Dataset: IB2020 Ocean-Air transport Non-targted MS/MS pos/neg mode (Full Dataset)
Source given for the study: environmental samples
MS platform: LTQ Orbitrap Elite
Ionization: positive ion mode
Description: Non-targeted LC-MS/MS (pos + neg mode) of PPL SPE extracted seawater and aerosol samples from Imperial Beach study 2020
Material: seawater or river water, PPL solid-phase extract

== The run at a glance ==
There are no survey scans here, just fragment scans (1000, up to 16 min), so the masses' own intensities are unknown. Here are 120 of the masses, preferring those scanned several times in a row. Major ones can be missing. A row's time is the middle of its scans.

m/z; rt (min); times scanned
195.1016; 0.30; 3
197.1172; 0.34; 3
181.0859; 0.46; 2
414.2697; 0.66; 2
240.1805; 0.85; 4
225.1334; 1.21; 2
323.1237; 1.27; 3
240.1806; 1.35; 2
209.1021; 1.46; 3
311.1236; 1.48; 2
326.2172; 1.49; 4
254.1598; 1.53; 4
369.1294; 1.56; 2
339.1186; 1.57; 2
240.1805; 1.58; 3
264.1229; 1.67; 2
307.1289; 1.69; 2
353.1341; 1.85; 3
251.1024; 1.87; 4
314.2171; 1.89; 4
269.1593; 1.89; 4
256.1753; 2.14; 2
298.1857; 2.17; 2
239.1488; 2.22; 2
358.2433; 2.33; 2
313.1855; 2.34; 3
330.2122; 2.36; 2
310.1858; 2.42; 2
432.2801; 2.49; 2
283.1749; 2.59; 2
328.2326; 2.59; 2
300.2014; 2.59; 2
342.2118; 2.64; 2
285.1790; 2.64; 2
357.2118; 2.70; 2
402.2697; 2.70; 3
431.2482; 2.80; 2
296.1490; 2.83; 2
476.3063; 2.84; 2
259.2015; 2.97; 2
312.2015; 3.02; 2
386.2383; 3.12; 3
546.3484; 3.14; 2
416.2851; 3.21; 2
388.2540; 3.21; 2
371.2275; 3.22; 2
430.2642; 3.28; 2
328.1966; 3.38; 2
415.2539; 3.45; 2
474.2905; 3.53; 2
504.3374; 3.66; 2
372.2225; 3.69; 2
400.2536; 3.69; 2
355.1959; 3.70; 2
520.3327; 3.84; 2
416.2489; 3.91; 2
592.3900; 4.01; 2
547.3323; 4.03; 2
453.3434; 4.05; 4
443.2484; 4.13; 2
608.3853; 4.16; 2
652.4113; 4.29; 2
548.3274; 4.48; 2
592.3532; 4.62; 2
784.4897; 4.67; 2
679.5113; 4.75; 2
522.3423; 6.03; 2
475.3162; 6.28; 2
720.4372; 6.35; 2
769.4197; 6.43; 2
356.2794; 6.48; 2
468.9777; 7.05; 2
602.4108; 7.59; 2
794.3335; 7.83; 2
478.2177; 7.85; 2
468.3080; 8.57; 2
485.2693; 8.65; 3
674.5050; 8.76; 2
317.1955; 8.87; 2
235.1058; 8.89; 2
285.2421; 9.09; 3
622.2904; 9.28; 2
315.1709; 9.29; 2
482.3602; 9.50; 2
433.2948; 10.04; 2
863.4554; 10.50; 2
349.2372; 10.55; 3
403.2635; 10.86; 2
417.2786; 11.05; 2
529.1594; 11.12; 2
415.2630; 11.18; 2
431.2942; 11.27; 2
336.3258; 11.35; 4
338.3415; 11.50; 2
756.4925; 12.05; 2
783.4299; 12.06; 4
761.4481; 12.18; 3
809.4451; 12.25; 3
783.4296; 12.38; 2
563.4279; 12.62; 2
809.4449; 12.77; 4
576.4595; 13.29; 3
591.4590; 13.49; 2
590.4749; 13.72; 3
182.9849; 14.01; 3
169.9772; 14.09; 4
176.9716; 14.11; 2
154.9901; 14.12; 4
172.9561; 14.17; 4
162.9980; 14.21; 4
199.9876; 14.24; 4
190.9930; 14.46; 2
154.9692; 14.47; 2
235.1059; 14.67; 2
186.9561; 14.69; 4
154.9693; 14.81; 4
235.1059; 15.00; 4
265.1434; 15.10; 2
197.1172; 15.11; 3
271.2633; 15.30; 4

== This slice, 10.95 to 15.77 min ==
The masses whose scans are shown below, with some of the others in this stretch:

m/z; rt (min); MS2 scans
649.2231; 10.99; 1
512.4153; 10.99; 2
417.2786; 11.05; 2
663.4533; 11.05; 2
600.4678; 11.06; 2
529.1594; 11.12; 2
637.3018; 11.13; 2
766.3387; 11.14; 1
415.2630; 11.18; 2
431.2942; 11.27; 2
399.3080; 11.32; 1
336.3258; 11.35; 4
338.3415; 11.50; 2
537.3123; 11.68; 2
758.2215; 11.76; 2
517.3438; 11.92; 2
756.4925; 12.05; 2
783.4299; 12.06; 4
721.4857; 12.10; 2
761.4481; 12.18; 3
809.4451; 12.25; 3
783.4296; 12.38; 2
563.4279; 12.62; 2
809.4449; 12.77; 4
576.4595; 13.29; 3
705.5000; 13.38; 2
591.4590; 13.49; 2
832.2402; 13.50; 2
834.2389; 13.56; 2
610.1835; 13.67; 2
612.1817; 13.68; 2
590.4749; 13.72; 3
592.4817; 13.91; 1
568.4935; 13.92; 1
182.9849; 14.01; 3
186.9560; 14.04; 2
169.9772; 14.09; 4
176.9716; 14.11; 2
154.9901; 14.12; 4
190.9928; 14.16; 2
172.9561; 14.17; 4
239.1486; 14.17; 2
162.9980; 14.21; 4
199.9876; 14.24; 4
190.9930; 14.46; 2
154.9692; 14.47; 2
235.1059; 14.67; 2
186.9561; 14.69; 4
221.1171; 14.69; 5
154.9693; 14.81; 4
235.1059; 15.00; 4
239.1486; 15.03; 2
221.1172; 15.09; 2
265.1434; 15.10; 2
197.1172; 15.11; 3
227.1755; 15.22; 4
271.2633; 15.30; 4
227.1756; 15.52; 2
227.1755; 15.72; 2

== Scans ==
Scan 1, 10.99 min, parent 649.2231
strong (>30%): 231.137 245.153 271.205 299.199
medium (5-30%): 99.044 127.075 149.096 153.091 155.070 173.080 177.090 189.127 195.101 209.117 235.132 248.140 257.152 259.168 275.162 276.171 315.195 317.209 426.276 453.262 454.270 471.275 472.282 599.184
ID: Low-mass fragments fit 173.080 C8H13O4+, 155.070 C8H11O3+, 149.096 C10H13O+, 127.075 C7H11O2+, 99.044 C5H7O2+.

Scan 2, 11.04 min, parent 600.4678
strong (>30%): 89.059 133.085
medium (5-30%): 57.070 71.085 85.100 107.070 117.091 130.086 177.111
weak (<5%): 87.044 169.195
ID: Fragment formulas: 133.085 C6H13O3+, 89.059 C4H9O2+. Ion formula C30H66NO10+; adduct and structure open. (p = 1.00) Likely class: Organooxygen compounds.

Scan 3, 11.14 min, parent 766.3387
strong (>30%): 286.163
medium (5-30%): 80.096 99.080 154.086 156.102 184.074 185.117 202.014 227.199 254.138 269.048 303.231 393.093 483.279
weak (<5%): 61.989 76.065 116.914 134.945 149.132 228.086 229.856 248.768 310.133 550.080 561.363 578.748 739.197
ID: Low-mass fragments fit 156.102 C8H14NO2+, 154.086 C8H12NO2+, 99.080 C6H11O+.

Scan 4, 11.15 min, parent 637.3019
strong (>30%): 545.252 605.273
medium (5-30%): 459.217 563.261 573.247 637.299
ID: Fragment formulas: 605.273 C36H37N4O5+, 573.247 C35H33N4O4+, 545.252 C34H33N4O3+. Ion C37H41N4O6+, likely [M+H]+ of C37H40N4O6; structure open. (p = 0.98). Likely class: Tetrapyrroles and derivatives.
Structure candidates for C37H40N4O6 [M+H]+, most likely first: C=Cc1c(C)c2cc3nc(c(CC(=O)OC)c4nc(cc5[nH]c(cc1[nH]2)c(C)c5CC)C(C)=C4C(=O)OC)C(=CCC(=O)OC)C3C, p=26% | C=Cc1c(C)c2cc3nc(c(CCC(=O)OC)c4nc(cc5[nH]c(cc1[nH]2)c(C)c5CC)C(C)=C4C(=O)OC)C(CCC(=O)O)=C3C, p=3% | not listed, p=71%

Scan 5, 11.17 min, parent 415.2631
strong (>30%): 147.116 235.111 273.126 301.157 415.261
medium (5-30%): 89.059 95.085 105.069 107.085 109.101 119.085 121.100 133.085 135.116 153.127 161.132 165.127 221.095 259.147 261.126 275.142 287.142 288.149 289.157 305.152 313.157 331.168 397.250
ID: Fragments: 235.111 C17H15O+, 147.116 C11H15+. Tentative composition C29H35O2+. (p = 0.87)

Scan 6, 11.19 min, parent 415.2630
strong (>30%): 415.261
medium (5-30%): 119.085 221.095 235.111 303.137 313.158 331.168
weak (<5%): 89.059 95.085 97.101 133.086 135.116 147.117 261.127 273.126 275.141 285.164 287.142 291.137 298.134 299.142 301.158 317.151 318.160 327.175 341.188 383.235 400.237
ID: Fragments: 313.158 C23H21O+, 235.111 C17H15O+, 221.095 C16H13O+, 119.085 C9H11+. Tentative composition C29H35O2+. (p = 0.87)

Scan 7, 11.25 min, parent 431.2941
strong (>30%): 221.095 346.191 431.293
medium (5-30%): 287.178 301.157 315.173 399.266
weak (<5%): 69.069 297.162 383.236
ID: Tentative formulas, best first: C30H39O2+, score 0.89; C22H43N2O4S+, score 0.10. Assuming C30H39O2+: peaks explained: 399.266 C29H35O+, 315.173 C23H23O+, 221.095 C16H13O+. Mass differences fit CH4O to 399.266.

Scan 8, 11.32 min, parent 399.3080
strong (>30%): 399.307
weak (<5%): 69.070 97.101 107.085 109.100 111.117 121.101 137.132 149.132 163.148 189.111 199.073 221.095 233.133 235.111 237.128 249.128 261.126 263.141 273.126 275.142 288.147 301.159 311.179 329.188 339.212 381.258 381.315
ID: Ion formula C21H44NaO5+; adduct and structure open. Another ion of the same compound would help confirm this.

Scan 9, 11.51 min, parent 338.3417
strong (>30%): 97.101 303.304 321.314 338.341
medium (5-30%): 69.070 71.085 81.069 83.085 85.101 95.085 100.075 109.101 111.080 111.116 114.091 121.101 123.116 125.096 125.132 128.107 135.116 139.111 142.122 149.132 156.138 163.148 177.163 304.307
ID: The precursor loses H3N (ammonia) to 321.314. Lipid FA 22:1 amide (C22H43NO, [M+H]+), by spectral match. Class: fatty acid amide.

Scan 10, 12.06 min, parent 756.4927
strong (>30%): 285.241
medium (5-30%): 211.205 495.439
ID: Assigned ions: 495.439 C31H59O4+, 285.241 C17H33O3+, 211.205 C14H27O+. The fragments point to sulfoquinovosyldiacylglycerol: SQDG 14:0_14:0, C37H70O12S, [M+NH4]+.

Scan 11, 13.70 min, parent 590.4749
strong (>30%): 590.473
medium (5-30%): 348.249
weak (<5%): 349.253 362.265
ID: Fragment formulas: 362.265 C20H37NNaO3+, 348.249 C19H35NNaO3+. Ion C34H65NNaO5+, likely [M+Na]+ of C34H65NO5; structure open. (p = 0.99) Likely class: Carboxylic acids and derivatives.

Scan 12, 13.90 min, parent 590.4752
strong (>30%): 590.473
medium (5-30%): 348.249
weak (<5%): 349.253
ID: Ion C34H65NNaO5+, likely [M+Na]+ of C34H65NO5; structure open. (p = 0.99) Likely class: Carboxylic acids and derivatives.

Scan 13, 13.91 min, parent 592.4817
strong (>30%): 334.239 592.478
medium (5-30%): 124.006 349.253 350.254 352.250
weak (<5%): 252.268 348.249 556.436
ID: Tentative composition C34H65NNaO5+. What was isolated is the M+2 isotope of that ion.

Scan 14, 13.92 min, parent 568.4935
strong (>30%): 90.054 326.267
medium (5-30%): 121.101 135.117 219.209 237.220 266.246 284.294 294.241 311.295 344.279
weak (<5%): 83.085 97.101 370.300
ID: Fragment formulas: 326.267 C19H36NO3+, 237.220 C16H29O+, 90.054 C3H8NO2+. Ion C34H66NO5+, likely [M+H]+ of C34H65NO5; structure open. (p = 0.97). Likely class: Carboxylic acids and derivatives.
Structure candidates for C34H65NO5 [M+H]+, most likely first: COC(=O)CNC(=O)CC(CCCCCCCCCCC(C)C)OC(=O)CCCCCCCCCCCC(C)C (in silico), p=8% | CCCCCCCCCCCCCC(CC(=O)NCC(=O)OC)OC(=O)CCCCCCCCCCCC(C)C (in silico), p=7% | not listed, p=85%

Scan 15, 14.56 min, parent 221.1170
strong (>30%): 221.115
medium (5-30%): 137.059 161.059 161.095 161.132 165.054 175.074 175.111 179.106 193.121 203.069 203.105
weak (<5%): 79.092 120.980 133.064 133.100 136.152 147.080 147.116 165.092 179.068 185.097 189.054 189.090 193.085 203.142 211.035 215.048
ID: Ion formula C13H17O3+; adduct and structure open. (p = 1.00)

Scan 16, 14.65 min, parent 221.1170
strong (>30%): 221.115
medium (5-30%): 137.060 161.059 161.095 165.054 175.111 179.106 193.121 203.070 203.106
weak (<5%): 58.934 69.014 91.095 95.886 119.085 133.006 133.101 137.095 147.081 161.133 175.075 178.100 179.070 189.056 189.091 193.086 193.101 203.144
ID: Fragments: 203.106 C13H15O2+, 193.121 C12H17O2+, 179.106 C11H15O2+, 175.111 C12H15O+, 165.054 C9H9O3+, 161.095 C11H13O+. Ion formula C13H17O3+; adduct and structure open. (p = 1.00)

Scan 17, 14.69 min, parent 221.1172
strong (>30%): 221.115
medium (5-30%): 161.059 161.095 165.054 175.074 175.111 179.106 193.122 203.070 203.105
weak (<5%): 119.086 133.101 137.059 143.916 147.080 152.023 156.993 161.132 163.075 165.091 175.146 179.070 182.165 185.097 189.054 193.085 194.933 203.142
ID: Fragments: 203.105 C13H15O2+, 179.106 C11H15O2+, 165.054 C9H9O3+. Ion formula C13H17O3+; adduct and structure open. (p = 1.00)

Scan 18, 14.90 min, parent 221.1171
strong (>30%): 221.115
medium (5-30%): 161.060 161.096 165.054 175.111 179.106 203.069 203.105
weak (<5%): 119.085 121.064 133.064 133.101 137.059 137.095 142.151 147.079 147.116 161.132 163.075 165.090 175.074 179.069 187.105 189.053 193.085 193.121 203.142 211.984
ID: Fragments: 203.105 C13H15O2+, 179.106 C11H15O2+, 165.054 C9H9O3+. Ion formula C13H17O3+; adduct and structure open. (p = 1.00)

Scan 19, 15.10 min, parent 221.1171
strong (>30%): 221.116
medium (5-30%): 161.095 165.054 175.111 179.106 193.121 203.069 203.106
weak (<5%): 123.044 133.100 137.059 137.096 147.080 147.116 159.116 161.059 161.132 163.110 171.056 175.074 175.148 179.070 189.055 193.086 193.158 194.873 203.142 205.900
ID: Ion formula C13H17O3+; adduct and structure open. (p = 1.00)

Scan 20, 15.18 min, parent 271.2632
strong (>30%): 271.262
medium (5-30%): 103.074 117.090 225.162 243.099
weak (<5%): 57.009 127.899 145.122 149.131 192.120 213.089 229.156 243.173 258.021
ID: Assigned ions: 149.131 C11H17+, 145.122 C8H17O2+, 117.090 C6H13O2+, 103.074 C5H11O2+. Ion C17H35O2+, likely [M+H]+ of C17H34O2; structure open.

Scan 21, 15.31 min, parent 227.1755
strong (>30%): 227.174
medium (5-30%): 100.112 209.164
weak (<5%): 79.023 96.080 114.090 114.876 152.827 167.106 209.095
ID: Assigned ions: 209.164 C12H21N2O+, 167.106 C10H15O2+, 114.090 C6H12NO+, 100.112 C6H14N+, 96.080 C6H10N+. Ion formula C12H23N2O2+; adduct and structure open. (p = 0.99)

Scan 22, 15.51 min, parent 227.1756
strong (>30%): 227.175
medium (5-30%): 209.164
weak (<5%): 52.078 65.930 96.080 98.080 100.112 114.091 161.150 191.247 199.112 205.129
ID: Peaks explained: 209.164 C12H21N2O+, 114.091 C6H12NO+, 100.112 C6H14N+, 96.080 C6H10N+. Ion C12H23N2O2+, likely [M+H]+ of C12H22N2O2; structure open. (p = 0.91).
Structure candidates for C12H22N2O2 [M+H]+, most likely first: 1,8-diazacyclotetradeca-7,14-diene-7,14-diol, OC1=NCCCCCC(O)=NCCCCC1, p=27% | 1,8-diazacyclotetradecane-2,7-dione, O=C1CCCCC(=O)NCCCCCCN1, p=11% | 6-(3,4,5,6-tetrahydro-2H-azepin-7-ylamino)hexanoic acid, O=C(O)CCCCCNC1=NCCCCC1, p=6% | not listed, p=56%

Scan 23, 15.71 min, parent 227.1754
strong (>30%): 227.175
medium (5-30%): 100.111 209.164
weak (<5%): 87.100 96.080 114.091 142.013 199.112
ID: Fragment formulas: 209.164 C12H21N2O+, 114.091 C6H12NO+, 100.111 C6H14N+, 96.080 C6H10N+. Ion C12H23N2O2+, likely [M+H]+ of C12H22N2O2; structure open. (p = 0.91).
Structure candidates for C12H22N2O2 [M+H]+, most likely first: 1,8-diazacyclotetradeca-7,14-diene-7,14-diol, OC1=NCCCCCC(O)=NCCCCC1, p=27% | 1,8-diazacyclotetradecane-2,7-dione, O=C1CCCCC(=O)NCCCCCCN1, p=11% | 6-(3,4,5,6-tetrahydro-2H-azepin-7-ylamino)hexanoic acid, O=C(O)CCCCCNC1=NCCCCC1, p=6% | not listed, p=56%

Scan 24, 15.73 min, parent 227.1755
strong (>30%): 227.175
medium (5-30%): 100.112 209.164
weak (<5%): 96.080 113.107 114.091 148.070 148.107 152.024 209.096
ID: Fragment formulas: 209.164 C12H21N2O+, 114.091 C6H12NO+, 113.107 C6H13N2+, 100.112 C6H14N+, 96.080 C6H10N+. Ion C12H23N2O2+, likely [M+H]+ of C12H22N2O2; structure open. (p = 0.91).
Structure candidates for C12H22N2O2 [M+H]+, most likely first: 1,8-diazacyclotetradeca-7,14-diene-7,14-diol, OC1=NCCCCCC(O)=NCCCCC1, p=27% | 1,8-diazacyclotetradecane-2,7-dione, O=C1CCCCC(=O)NCCCCCCN1, p=11% | 6-(3,4,5,6-tetrahydro-2H-azepin-7-ylamino)hexanoic acid, O=C(O)CCCCCNC1=NCCCCC1, p=6% | not listed, p=56%

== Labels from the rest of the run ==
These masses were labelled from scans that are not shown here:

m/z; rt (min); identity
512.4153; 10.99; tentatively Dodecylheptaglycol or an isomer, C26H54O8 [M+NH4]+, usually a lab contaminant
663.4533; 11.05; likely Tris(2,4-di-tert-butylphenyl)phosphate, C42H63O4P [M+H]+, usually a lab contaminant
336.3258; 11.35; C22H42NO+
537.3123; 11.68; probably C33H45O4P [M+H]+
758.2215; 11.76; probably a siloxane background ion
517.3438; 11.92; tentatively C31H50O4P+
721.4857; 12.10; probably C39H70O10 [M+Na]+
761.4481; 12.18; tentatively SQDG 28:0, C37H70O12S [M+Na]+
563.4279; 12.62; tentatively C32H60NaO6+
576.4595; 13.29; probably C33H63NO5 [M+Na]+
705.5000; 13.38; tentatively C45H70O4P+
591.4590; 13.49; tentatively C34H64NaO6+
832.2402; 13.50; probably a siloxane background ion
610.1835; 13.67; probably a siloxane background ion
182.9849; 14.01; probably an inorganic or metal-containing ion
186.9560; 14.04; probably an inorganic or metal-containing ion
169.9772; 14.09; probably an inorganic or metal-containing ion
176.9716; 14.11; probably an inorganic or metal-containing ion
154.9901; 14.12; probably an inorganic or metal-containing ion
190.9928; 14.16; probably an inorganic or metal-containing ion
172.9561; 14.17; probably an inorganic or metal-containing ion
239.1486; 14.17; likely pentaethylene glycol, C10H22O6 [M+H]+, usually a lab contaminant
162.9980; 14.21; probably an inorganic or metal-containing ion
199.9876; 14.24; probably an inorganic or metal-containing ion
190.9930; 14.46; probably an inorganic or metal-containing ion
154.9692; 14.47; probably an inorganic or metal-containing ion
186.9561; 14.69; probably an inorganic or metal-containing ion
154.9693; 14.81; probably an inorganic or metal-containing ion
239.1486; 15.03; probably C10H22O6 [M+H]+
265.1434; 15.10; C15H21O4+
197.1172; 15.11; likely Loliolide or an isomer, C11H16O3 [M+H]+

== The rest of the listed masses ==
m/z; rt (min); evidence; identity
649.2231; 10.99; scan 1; unknown
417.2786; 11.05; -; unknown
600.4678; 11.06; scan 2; C30H66NO10+, in a PEG-type series, so probably a contaminant
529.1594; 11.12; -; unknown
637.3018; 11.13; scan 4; probably C37H40N4O6 [M+H]+
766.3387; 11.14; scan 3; unknown
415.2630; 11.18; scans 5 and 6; tentatively C29H35O2+
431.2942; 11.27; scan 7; unknown
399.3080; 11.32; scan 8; probably C21H44NaO5+
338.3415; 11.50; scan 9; putatively FA 22:1 amide, C22H43NO [M+H]+, usually a lab contaminant
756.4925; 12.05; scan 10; SQDG 14:0_14:0, C37H70O12S [M+NH4]+
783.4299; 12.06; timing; probably [M+2Na-H]+ of the molecule that gives 756.4925 (SQDG 14:0_14:0)
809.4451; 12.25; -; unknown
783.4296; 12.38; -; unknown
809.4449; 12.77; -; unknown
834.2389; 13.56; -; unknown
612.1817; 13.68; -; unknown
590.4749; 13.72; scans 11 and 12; probably C34H65NO5 [M+Na]+
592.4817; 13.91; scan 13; perhaps an isotope peak of C34H65NNaO5+
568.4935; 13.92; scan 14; probably C34H65NO5 [M+H]+
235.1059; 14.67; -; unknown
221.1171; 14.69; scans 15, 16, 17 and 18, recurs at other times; C13H17O3+ (perhaps background, or a peak's tail)
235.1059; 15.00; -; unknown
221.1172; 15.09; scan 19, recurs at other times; C13H17O3+ (perhaps background, or a peak's tail)
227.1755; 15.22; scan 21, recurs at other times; C12H23N2O2+ (perhaps background, or a peak's tail)
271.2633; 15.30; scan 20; probably C17H34O2 [M+H]+
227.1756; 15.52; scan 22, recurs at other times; probably C12H22N2O2 [M+H]+ (perhaps background, or a peak's tail)
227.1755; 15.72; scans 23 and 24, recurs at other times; probably C12H22N2O2 [M+H]+ (perhaps background, or a peak's tail)

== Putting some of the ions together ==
- At 12.05 min, 2 masses probably come from one molecule, SQDG 14:0_14:0 (C37H70O12S): 756.4925 [M+NH4]+ and 783.4299 [M+2Na-H]+.